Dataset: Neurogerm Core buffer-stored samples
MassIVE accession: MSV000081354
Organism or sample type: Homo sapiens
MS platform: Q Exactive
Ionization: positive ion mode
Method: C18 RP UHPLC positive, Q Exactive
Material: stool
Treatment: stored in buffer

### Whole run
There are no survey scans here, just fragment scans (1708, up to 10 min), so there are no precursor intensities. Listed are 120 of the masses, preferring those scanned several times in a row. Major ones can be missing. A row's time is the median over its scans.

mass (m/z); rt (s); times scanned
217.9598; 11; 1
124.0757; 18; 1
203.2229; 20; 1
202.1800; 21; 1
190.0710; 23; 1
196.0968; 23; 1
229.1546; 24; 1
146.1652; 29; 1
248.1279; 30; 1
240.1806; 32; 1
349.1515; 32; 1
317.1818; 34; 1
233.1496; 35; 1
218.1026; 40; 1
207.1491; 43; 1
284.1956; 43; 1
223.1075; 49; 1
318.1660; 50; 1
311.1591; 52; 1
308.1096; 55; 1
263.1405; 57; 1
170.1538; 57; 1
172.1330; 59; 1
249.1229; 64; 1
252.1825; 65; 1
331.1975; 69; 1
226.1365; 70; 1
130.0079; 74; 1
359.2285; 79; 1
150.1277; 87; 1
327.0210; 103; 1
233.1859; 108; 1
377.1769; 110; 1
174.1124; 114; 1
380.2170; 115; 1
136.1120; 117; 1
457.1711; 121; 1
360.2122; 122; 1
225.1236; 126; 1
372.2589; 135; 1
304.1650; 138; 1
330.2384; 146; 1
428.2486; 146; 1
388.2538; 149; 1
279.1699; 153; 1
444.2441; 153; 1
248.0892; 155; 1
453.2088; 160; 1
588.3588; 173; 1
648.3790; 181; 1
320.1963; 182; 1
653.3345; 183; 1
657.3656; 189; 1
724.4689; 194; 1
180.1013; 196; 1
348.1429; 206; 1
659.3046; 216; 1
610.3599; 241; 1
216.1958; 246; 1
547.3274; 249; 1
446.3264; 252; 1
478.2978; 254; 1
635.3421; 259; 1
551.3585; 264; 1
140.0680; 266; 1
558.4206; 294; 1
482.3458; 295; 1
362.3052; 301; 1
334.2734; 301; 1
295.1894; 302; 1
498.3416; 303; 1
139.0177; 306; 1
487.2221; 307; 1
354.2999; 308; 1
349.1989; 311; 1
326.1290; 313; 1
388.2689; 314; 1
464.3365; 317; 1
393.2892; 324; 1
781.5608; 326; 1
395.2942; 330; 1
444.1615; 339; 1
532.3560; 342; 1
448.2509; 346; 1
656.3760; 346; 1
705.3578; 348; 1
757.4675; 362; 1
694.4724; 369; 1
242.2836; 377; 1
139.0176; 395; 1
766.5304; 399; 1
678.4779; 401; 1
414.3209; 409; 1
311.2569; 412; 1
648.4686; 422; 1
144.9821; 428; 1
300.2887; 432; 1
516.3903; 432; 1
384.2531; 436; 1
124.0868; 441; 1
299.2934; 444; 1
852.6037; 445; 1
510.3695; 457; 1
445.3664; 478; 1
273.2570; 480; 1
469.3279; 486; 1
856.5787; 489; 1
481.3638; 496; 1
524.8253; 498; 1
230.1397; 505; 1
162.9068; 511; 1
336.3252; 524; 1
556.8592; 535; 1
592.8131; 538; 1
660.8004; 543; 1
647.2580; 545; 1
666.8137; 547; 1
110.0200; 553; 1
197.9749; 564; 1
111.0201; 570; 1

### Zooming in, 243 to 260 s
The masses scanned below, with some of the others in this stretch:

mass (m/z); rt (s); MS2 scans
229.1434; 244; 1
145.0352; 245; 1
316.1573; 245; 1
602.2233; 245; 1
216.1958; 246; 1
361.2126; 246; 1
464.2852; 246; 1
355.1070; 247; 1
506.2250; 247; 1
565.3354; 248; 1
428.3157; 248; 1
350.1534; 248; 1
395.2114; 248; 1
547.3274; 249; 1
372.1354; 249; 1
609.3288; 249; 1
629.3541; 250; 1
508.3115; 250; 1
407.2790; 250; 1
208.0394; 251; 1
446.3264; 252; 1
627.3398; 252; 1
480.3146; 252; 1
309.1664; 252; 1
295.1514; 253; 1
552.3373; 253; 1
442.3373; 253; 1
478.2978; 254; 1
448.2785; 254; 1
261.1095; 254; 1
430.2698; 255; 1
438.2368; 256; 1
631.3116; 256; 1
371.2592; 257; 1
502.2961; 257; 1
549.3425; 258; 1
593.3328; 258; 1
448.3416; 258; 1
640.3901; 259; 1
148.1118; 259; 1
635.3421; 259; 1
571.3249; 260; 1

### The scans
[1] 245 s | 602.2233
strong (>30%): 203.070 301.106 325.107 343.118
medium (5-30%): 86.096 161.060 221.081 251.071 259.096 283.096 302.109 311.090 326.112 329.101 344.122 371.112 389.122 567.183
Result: Ion C30H36NO12+, likely [M+NH4]+ of C30H32O12; structure open. Confidence 0.85.
Fragment ions: m/z 567.183 C30H31O11+ loss of H2O + NH3; m/z 389.122 C20H21O8+; m/z 371.112 C20H19O7+; m/z 343.118 C19H19O6+; m/z 329.101 C18H17O6+; m/z 325.107 C19H17O5+; m/z 311.090 C18H15O5+; m/z 301.106 C17H17O5+; m/z 283.096 C17H15O4+; m/z 259.096 C15H15O4+; m/z 251.071 C16H11O3+; m/z 221.081 C12H13O4+; m/z 203.070 C12H11O3+; m/z 161.060 C10H9O2+

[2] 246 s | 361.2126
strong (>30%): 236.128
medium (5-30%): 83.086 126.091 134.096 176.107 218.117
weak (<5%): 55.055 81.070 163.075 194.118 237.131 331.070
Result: Low-mass fragments fit 134.096 C9H12N+, 126.091 C7H12NO+, 83.086 C6H11+. Ranked ion formulas (unconfirmed): C20H29N2O4+, score 0.40.

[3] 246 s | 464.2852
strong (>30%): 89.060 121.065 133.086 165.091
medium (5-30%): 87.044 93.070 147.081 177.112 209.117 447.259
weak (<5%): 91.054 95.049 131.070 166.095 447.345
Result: Tentatively OCCOCCOCCOCCOCCOCCOCCOCCOc1ccccc1 (C22H38O9, [M+NH4]+). Confidence 0.68.
Possible structures for C22H38O9 [M+NH4]+ (probability): OCCOCCOCCOCCOCCOCCOCCOCCOc1ccccc1 (68%); other (32%)
Fragment ions: m/z 447.259 C22H39O9+ loss of NH3; m/z 209.117 C12H17O3+; m/z 177.112 C8H17O4+; m/z 165.091 C10H13O2+; m/z 147.081 C10H11O+; m/z 133.086 C6H13O3+; m/z 121.065 C8H9O+; m/z 93.070 C7H9+; m/z 89.060 C4H9O2+; m/z 87.044 C4H7O2+

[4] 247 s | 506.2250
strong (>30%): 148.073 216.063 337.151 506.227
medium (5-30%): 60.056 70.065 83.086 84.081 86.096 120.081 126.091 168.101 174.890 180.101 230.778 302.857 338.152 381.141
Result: Ion formula probably C26H33N3NaO6+. This scan alone may not settle the call. Confidence 0.70.
Fragment ions: m/z 506.227 C26H33N3NaO6+ precursor; m/z 381.141 C19H22N2NaO5+; m/z 337.151 C18H22N2NaO3+; m/z 216.063 C10H11NNaO3+; m/z 180.101 C10H14NO2+; m/z 168.101 C9H14NO2+; m/z 148.073 C7H11NNaO+; m/z 126.091 C7H12NO+; m/z 120.081 C8H10N+; m/z 86.096 C5H12N+; m/z 84.081 C5H10N+; m/z 83.086 C6H11+; m/z 70.065 C4H8N+

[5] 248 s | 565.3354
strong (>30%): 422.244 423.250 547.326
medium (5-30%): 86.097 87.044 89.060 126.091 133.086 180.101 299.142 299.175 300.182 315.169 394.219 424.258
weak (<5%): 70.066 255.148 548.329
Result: Losses from the precursor: H2O to 547.326. Low-mass fragments fit 89.060 C4H9O2+, 87.044 C4H7O2+, 86.097 C5H12N+. Ranked ion formulas (unconfirmed): C30H46N4NaO5+, score 0.10.

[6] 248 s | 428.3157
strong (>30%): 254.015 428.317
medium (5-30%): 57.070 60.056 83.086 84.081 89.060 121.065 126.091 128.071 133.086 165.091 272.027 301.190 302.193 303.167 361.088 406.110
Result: The ion is C27H42NO3+. This scan alone may not settle the call.

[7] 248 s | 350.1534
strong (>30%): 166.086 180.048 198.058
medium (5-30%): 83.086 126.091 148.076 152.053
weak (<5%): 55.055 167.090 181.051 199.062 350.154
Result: Ranked ion formulas (unconfirmed): C17H24N3O3S+, score 0.54. The first would be C17H23N3O3S as [M+H]+. If C17H24N3O3S+: fragment formulas: 198.058 C9H12NO2S+, 180.048 C9H10NOS+, 166.086 C9H12NO2+, 152.053 C8H10NS+, 148.076 C9H10NO+, 126.091 C7H12NO+, 83.086 C6H11+.

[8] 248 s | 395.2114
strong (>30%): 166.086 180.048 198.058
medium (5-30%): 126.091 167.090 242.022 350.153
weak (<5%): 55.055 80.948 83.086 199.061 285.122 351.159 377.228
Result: Losses from the precursor: C2H7N to 350.153. Low-mass fragments fit 126.091 C7H12NO+.

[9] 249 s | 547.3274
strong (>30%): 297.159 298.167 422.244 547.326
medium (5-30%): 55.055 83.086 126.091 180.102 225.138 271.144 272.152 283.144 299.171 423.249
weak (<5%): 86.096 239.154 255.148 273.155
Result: Ion C32H43N4O4+, likely [M+H]+ of C32H42N4O4; structure open. This scan alone may not settle the call. Confidence 0.73.
Fragment ions: m/z 547.326 C32H43N4O4+ precursor; m/z 422.244 C25H32N3O3+; m/z 298.167 C18H22N2O2+•; m/z 297.159 C18H21N2O2+; m/z 283.144 C17H19N2O2+; m/z 272.152 C16H20N2O2+•; m/z 271.144 C16H19N2O2+; m/z 225.138 C15H17N2+; m/z 180.102 C10H14NO2+; m/z 126.091 C7H12NO+; m/z 83.086 C6H11+; m/z 55.055 C4H7+

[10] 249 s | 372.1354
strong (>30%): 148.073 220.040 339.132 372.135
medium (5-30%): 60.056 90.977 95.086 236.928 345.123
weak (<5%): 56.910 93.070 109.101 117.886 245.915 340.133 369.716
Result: Low-mass fragments fit 109.101 C8H13+, 95.086 C7H11+, 93.070 C7H9+. Ranked ion formulas (unconfirmed): C19H19FN3O4+, score 0.34.

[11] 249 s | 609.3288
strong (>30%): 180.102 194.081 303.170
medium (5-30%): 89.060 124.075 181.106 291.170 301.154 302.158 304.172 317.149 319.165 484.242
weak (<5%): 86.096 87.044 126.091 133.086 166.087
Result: Ion C33H45N4O7+, likely [M+H]+ of C33H44N4O7; structure open. Confidence 0.83.
Fragment ions: m/z 484.242 C26H34N3O6+; m/z 319.165 C17H23N2O4+; m/z 317.149 C17H21N2O4+; m/z 303.170 C17H23N2O3+; m/z 301.154 C17H21N2O3+; m/z 291.170 C16H23N2O3+; m/z 194.081 C10H12NO3+; m/z 180.102 C10H14NO2+; m/z 126.091 C7H12NO+; m/z 124.075 C7H10NO+

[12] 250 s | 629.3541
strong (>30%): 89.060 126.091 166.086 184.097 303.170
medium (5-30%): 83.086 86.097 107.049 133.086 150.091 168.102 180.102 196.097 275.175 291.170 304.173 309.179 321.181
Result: Ion formula probably C33H49N4O8+. Confidence 0.59.
Fragment ions: m/z 321.181 C17H25N2O4+; m/z 309.179 C16H25N2O4+; m/z 303.170 C17H23N2O3+; m/z 291.170 C16H23N2O3+; m/z 275.175 C16H23N2O2+; m/z 196.097 C10H14NO3+; m/z 184.097 C9H14NO3+; m/z 180.102 C10H14NO2+; m/z 168.102 C9H14NO2+; m/z 166.086 C9H12NO2+; m/z 150.091 C9H12NO+; m/z 126.091 C7H12NO+; m/z 107.049 C7H7O+; m/z 86.097 C5H12N+; m/z 83.086 C6H11+

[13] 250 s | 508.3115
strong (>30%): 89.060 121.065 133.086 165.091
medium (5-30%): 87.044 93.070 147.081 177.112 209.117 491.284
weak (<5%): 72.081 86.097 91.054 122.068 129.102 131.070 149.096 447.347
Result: [M+NH4]+ of C24H42O10, probably OCCOCCOCCOCCOCCOCCOCCOCCOCCOc1ccccc1. Confidence 0.76. Likely class: Phenol ethers.
Possible structures for C24H42O10 [M+NH4]+ (probability): OCCOCCOCCOCCOCCOCCOCCOCCOCCOc1ccccc1 (76%); other (24%)
Fragment ions: m/z 491.284 C24H43O10+ loss of NH3; m/z 209.117 C12H17O3+ (*CCOCCOCCOc1ccccc1); m/z 177.112 C8H17O4+ (*CCOCCOCCOCCO); m/z 165.091 C10H13O2+ (*CCOCCOc1ccccc1); m/z 147.081 C10H11O+; m/z 133.086 C6H13O3+ (*CCOCCOCCO); m/z 121.065 C8H9O+ (*CCOc1ccccc1); m/z 93.070 C7H9+; m/z 89.060 C4H9O2+ (*CCOCCO); m/z 87.044 C4H7O2+

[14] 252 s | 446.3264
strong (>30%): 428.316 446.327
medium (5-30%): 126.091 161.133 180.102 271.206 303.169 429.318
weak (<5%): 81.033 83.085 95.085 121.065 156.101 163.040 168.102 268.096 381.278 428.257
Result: The ion is C27H44NO4+. Confidence 0.97.
Fragment ions: m/z 446.327 C27H44NO4+ precursor; m/z 428.316 C27H42NO3+ loss of H2O; m/z 381.278 C26H37O2+; m/z 271.206 C19H27O+; m/z 180.102 C10H14NO2+; m/z 163.040 C9H7O3+; m/z 161.133 C12H17+; m/z 156.101 C8H14NO2+; m/z 126.091 C7H12NO+; m/z 95.085 C7H11+; m/z 81.033 C5H5O+

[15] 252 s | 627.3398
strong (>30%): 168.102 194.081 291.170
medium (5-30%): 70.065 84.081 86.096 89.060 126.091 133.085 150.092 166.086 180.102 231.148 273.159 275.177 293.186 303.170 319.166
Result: Ion C33H47N4O8+, likely [M+H]+ of C33H46N4O8; structure open. Confidence 0.87. Likely class: Tetrapyrroles and derivatives.
Fragment ions: m/z 319.166 C17H23N2O4+; m/z 303.170 C17H23N2O3+; m/z 293.186 C16H25N2O3+; m/z 291.170 C16H23N2O3+; m/z 275.177 C16H23N2O2+; m/z 273.159 C16H21N2O2+; m/z 231.148 C14H19N2O+; m/z 194.081 C10H12NO3+; m/z 180.102 C10H14NO2+; m/z 168.102 C9H14NO2+; m/z 166.086 C9H12NO2+; m/z 150.092 C9H12NO+; m/z 126.091 C7H12NO+; m/z 86.096 C5H12N+; m/z 84.081 C5H10N+; m/z 70.065 C4H8N+

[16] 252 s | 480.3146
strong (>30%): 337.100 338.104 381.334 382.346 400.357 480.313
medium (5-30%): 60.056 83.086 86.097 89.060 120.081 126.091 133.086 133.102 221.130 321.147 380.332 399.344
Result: Losses from the precursor: SO3 to 400.357. Low-mass fragments fit 120.081 C8H10N+, 89.060 C4H9O2+, 86.097 C5H12N+, 83.086 C6H11+.

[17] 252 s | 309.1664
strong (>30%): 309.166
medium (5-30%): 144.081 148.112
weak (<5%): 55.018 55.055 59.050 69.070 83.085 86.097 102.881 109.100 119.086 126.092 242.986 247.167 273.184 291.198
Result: Ion formula probably C15H26NaO5+. Another ion of the same compound would help confirm this.

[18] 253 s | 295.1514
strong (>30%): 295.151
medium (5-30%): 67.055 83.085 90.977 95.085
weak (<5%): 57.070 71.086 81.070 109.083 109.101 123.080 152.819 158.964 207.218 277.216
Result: Low-mass fragments fit 109.101 C8H13+, 95.085 C7H11+, 83.085 C6H11+, 81.070 C6H9+, 71.086 C5H11+, 67.055 C5H7+, 57.070 C4H9+.

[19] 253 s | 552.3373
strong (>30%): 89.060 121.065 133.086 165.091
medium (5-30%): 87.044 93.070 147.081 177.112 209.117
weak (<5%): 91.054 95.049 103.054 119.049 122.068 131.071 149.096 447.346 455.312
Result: [M+NH4]+ of C26H46O11, probably OCCOCCOCCOCCOCCOCCOCCOCCOCCOCCOc1ccccc1. Confidence 0.74.
Possible structures for C26H46O11 [M+NH4]+ (probability): OCCOCCOCCOCCOCCOCCOCCOCCOCCOCCOc1ccccc1 (74%); other (26%)
Fragment ions: m/z 209.117 C12H17O3+ (*CCOCCOCCOc1ccccc1); m/z 177.112 C8H17O4+ (*CCOCCOCCOCCO); m/z 165.091 C10H13O2+ (*CCOCCOc1ccccc1); m/z 147.081 C10H11O+; m/z 133.086 C6H13O3+ (*CCOCCOCCO); m/z 121.065 C8H9O+ (*CCOc1ccccc1); m/z 93.070 C7H9+; m/z 89.060 C4H9O2+ (*CCOCCO); m/z 87.044 C4H7O2+

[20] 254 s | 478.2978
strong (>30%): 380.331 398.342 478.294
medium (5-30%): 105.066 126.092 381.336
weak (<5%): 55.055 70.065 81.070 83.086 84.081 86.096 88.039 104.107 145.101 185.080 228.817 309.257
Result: Losses from the precursor: SO3 to 398.342. Ranked ion formulas (unconfirmed): C27H44NO4S+, score 0.70. If C27H44NO4S+: peaks explained: 398.342 C27H44NO+, 380.331 C27H42N+, 309.257 C23H33+, 145.101 C11H13+, 126.092 C7H12NO+, 86.096 C5H12N+.

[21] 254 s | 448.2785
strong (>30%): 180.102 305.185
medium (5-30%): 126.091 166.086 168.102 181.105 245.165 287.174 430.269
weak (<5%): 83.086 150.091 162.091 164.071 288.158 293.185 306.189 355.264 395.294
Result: Ion formula probably C24H38N3O5+. Confidence 0.61.
Fragment ions: m/z 430.269 C24H36N3O4+ loss of H2O; m/z 305.185 C17H25N2O3+; m/z 293.185 C16H25N2O3+; m/z 288.158 C17H22NO3+; m/z 287.174 C17H23N2O2+; m/z 245.165 C15H21N2O+; m/z 180.102 C10H14NO2+; m/z 168.102 C9H14NO2+; m/z 166.086 C9H12NO2+; m/z 162.091 C10H12NO+; m/z 126.091 C7H12NO+; m/z 83.086 C6H11+

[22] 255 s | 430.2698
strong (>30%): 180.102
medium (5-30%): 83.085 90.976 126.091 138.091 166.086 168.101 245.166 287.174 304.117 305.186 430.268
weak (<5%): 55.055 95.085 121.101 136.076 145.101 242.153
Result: Ion formula probably C24H36N3O4+. This scan alone may not settle the call. Confidence 0.90.
Fragment ions: m/z 430.268 C24H36N3O4+ precursor; m/z 305.186 C17H25N2O3+; m/z 245.166 C15H21N2O+; m/z 180.102 C10H14NO2+; m/z 168.101 C9H14NO2+; m/z 166.086 C9H12NO2+; m/z 138.091 C8H12NO+; m/z 136.076 C8H10NO+; m/z 126.091 C7H12NO+; m/z 121.101 C9H13+; m/z 95.085 C7H11+; m/z 83.085 C6H11+; m/z 55.055 C4H7+

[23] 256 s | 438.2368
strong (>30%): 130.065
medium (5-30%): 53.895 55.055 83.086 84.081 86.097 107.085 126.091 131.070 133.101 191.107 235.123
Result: Ion C25H32N3O4+, likely [M+H]+ of C25H31N3O4; structure open. Confidence 0.70.
Fragment ions: m/z 235.123 C16H15N2+; m/z 191.107 C12H15O2+; m/z 133.101 C10H13+; m/z 130.065 C9H8N+; m/z 126.091 C7H12NO+; m/z 107.085 C8H11+; m/z 86.097 C5H12N+; m/z 84.081 C5H10N+; m/z 83.086 C6H11+; m/z 55.055 C4H7+

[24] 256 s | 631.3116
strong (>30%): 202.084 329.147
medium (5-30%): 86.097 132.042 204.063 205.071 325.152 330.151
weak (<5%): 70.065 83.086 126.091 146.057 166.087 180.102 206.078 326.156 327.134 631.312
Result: Ion formula probably C33H44N4NaO7+. Confidence 0.51.
Possible structures for C33H44N4O7 [M+Na]+ (probability): CCC1=C(C)C(Cc2[nH]c(Cc3[nH]c(CC4NC(=O)C(C)=C4CCO)c(C)c3CCC(=O)O)c(CCC(=O)O)c2C)NC1=O (25%); other (75%)
Fragment ions: m/z 631.312 C33H44N4NaO7+ precursor; m/z 325.152 C17H22N2NaO3+; m/z 204.063 C9H11NNaO3+; m/z 202.084 C10H13NNaO2+; m/z 180.102 C10H14NO2+; m/z 132.042 C6H7NNaO+; m/z 86.097 C5H12N+

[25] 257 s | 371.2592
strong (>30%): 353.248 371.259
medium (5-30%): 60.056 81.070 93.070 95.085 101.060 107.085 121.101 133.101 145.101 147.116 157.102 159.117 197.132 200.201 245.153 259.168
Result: Ion formula probably C24H35O3+. Confidence 0.80.
Fragment ions: m/z 371.259 C24H35O3+ precursor; m/z 353.248 C24H33O2+ loss of H2O; m/z 259.168 C17H23O2+; m/z 245.153 C16H21O2+; m/z 197.132 C15H17+; m/z 159.117 C12H15+; m/z 157.102 C12H13+; m/z 147.116 C11H15+; m/z 145.101 C11H13+; m/z 133.101 C10H13+; m/z 121.101 C9H13+; m/z 107.085 C8H11+; m/z 101.060 C5H9O2+; m/z 95.085 C7H11+; m/z 93.070 C7H9+; m/z 81.070 C6H9+

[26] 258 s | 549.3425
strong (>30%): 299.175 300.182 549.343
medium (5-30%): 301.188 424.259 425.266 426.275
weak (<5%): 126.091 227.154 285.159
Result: Ion C32H45N4O4+, likely [M+H]+ of C32H44N4O4; structure open. This scan alone may not settle the call. Confidence 0.87.
Fragment ions: m/z 549.343 C32H45N4O4+ precursor; m/z 426.275 C25H36N3O3+; m/z 424.259 C25H34N3O3+; m/z 300.182 C18H24N2O2+•; m/z 299.175 C18H23N2O2+

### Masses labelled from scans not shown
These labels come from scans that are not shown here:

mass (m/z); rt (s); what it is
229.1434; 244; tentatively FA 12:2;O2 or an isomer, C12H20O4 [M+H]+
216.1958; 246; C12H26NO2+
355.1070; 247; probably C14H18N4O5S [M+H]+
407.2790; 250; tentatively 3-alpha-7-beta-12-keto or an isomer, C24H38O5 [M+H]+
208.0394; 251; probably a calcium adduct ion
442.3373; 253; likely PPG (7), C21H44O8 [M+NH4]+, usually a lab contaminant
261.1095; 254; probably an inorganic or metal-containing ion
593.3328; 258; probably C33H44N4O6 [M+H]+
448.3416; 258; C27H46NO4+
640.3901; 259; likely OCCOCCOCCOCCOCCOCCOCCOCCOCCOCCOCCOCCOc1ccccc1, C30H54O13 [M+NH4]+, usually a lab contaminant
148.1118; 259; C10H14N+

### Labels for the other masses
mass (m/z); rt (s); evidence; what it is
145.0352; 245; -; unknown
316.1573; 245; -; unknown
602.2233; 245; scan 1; probably C30H32O12 [M+NH4]+
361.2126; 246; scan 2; unknown
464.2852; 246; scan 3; tentatively OCCOCCOCCOCCOCCOCCOCCOCCOc1ccccc1, C22H38O9 [M+NH4]+, usually a lab contaminant
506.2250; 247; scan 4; tentatively C26H33N3NaO6+
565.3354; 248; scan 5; unknown
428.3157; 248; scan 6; probably C27H42NO3+
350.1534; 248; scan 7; unknown
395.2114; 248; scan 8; unknown
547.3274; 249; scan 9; probably C32H42N4O4 [M+H]+
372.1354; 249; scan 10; unknown
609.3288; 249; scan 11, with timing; probably [M+H-H2O]+ of the molecule that gives 627.3398 (C33H46N4O8)
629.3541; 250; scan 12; tentatively C33H49N4O8+
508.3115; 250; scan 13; likely OCCOCCOCCOCCOCCOCCOCCOCCOCCOc1ccccc1, C24H42O10 [M+NH4]+, usually a lab contaminant
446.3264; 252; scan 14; C27H44NO4+
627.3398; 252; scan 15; probably C33H46N4O8 [M+H]+
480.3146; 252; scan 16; unknown
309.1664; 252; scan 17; tentatively C15H26NaO5+
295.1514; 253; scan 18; unknown
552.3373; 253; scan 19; likely OCCOCCOCCOCCOCCOCCOCCOCCOCCOCCOc1ccccc1, C26H46O11 [M+NH4]+, usually a lab contaminant
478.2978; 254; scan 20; unknown
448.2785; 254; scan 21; tentatively C24H38N3O5+
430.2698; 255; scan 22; tentatively C24H36N3O4+
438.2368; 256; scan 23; probably C25H31N3O4 [M+H]+
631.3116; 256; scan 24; tentatively C33H44N4NaO7+
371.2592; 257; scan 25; tentatively C24H35O3+
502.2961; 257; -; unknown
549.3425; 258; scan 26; probably C32H44N4O4 [M+H]+
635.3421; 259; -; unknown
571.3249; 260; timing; probably [M+Na]+ of the molecule that gives 549.3425 (C32H44N4O4)

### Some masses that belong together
- At 252 s, 2 masses probably come from one molecule, C33H46N4O8: 627.3398 [M+H]+ and 609.3288 [M+H-H2O]+.
- At 258 s, 2 masses probably come from one molecule, C32H44N4O4: 549.3425 [M+H]+ and 571.3249 [M+Na]+.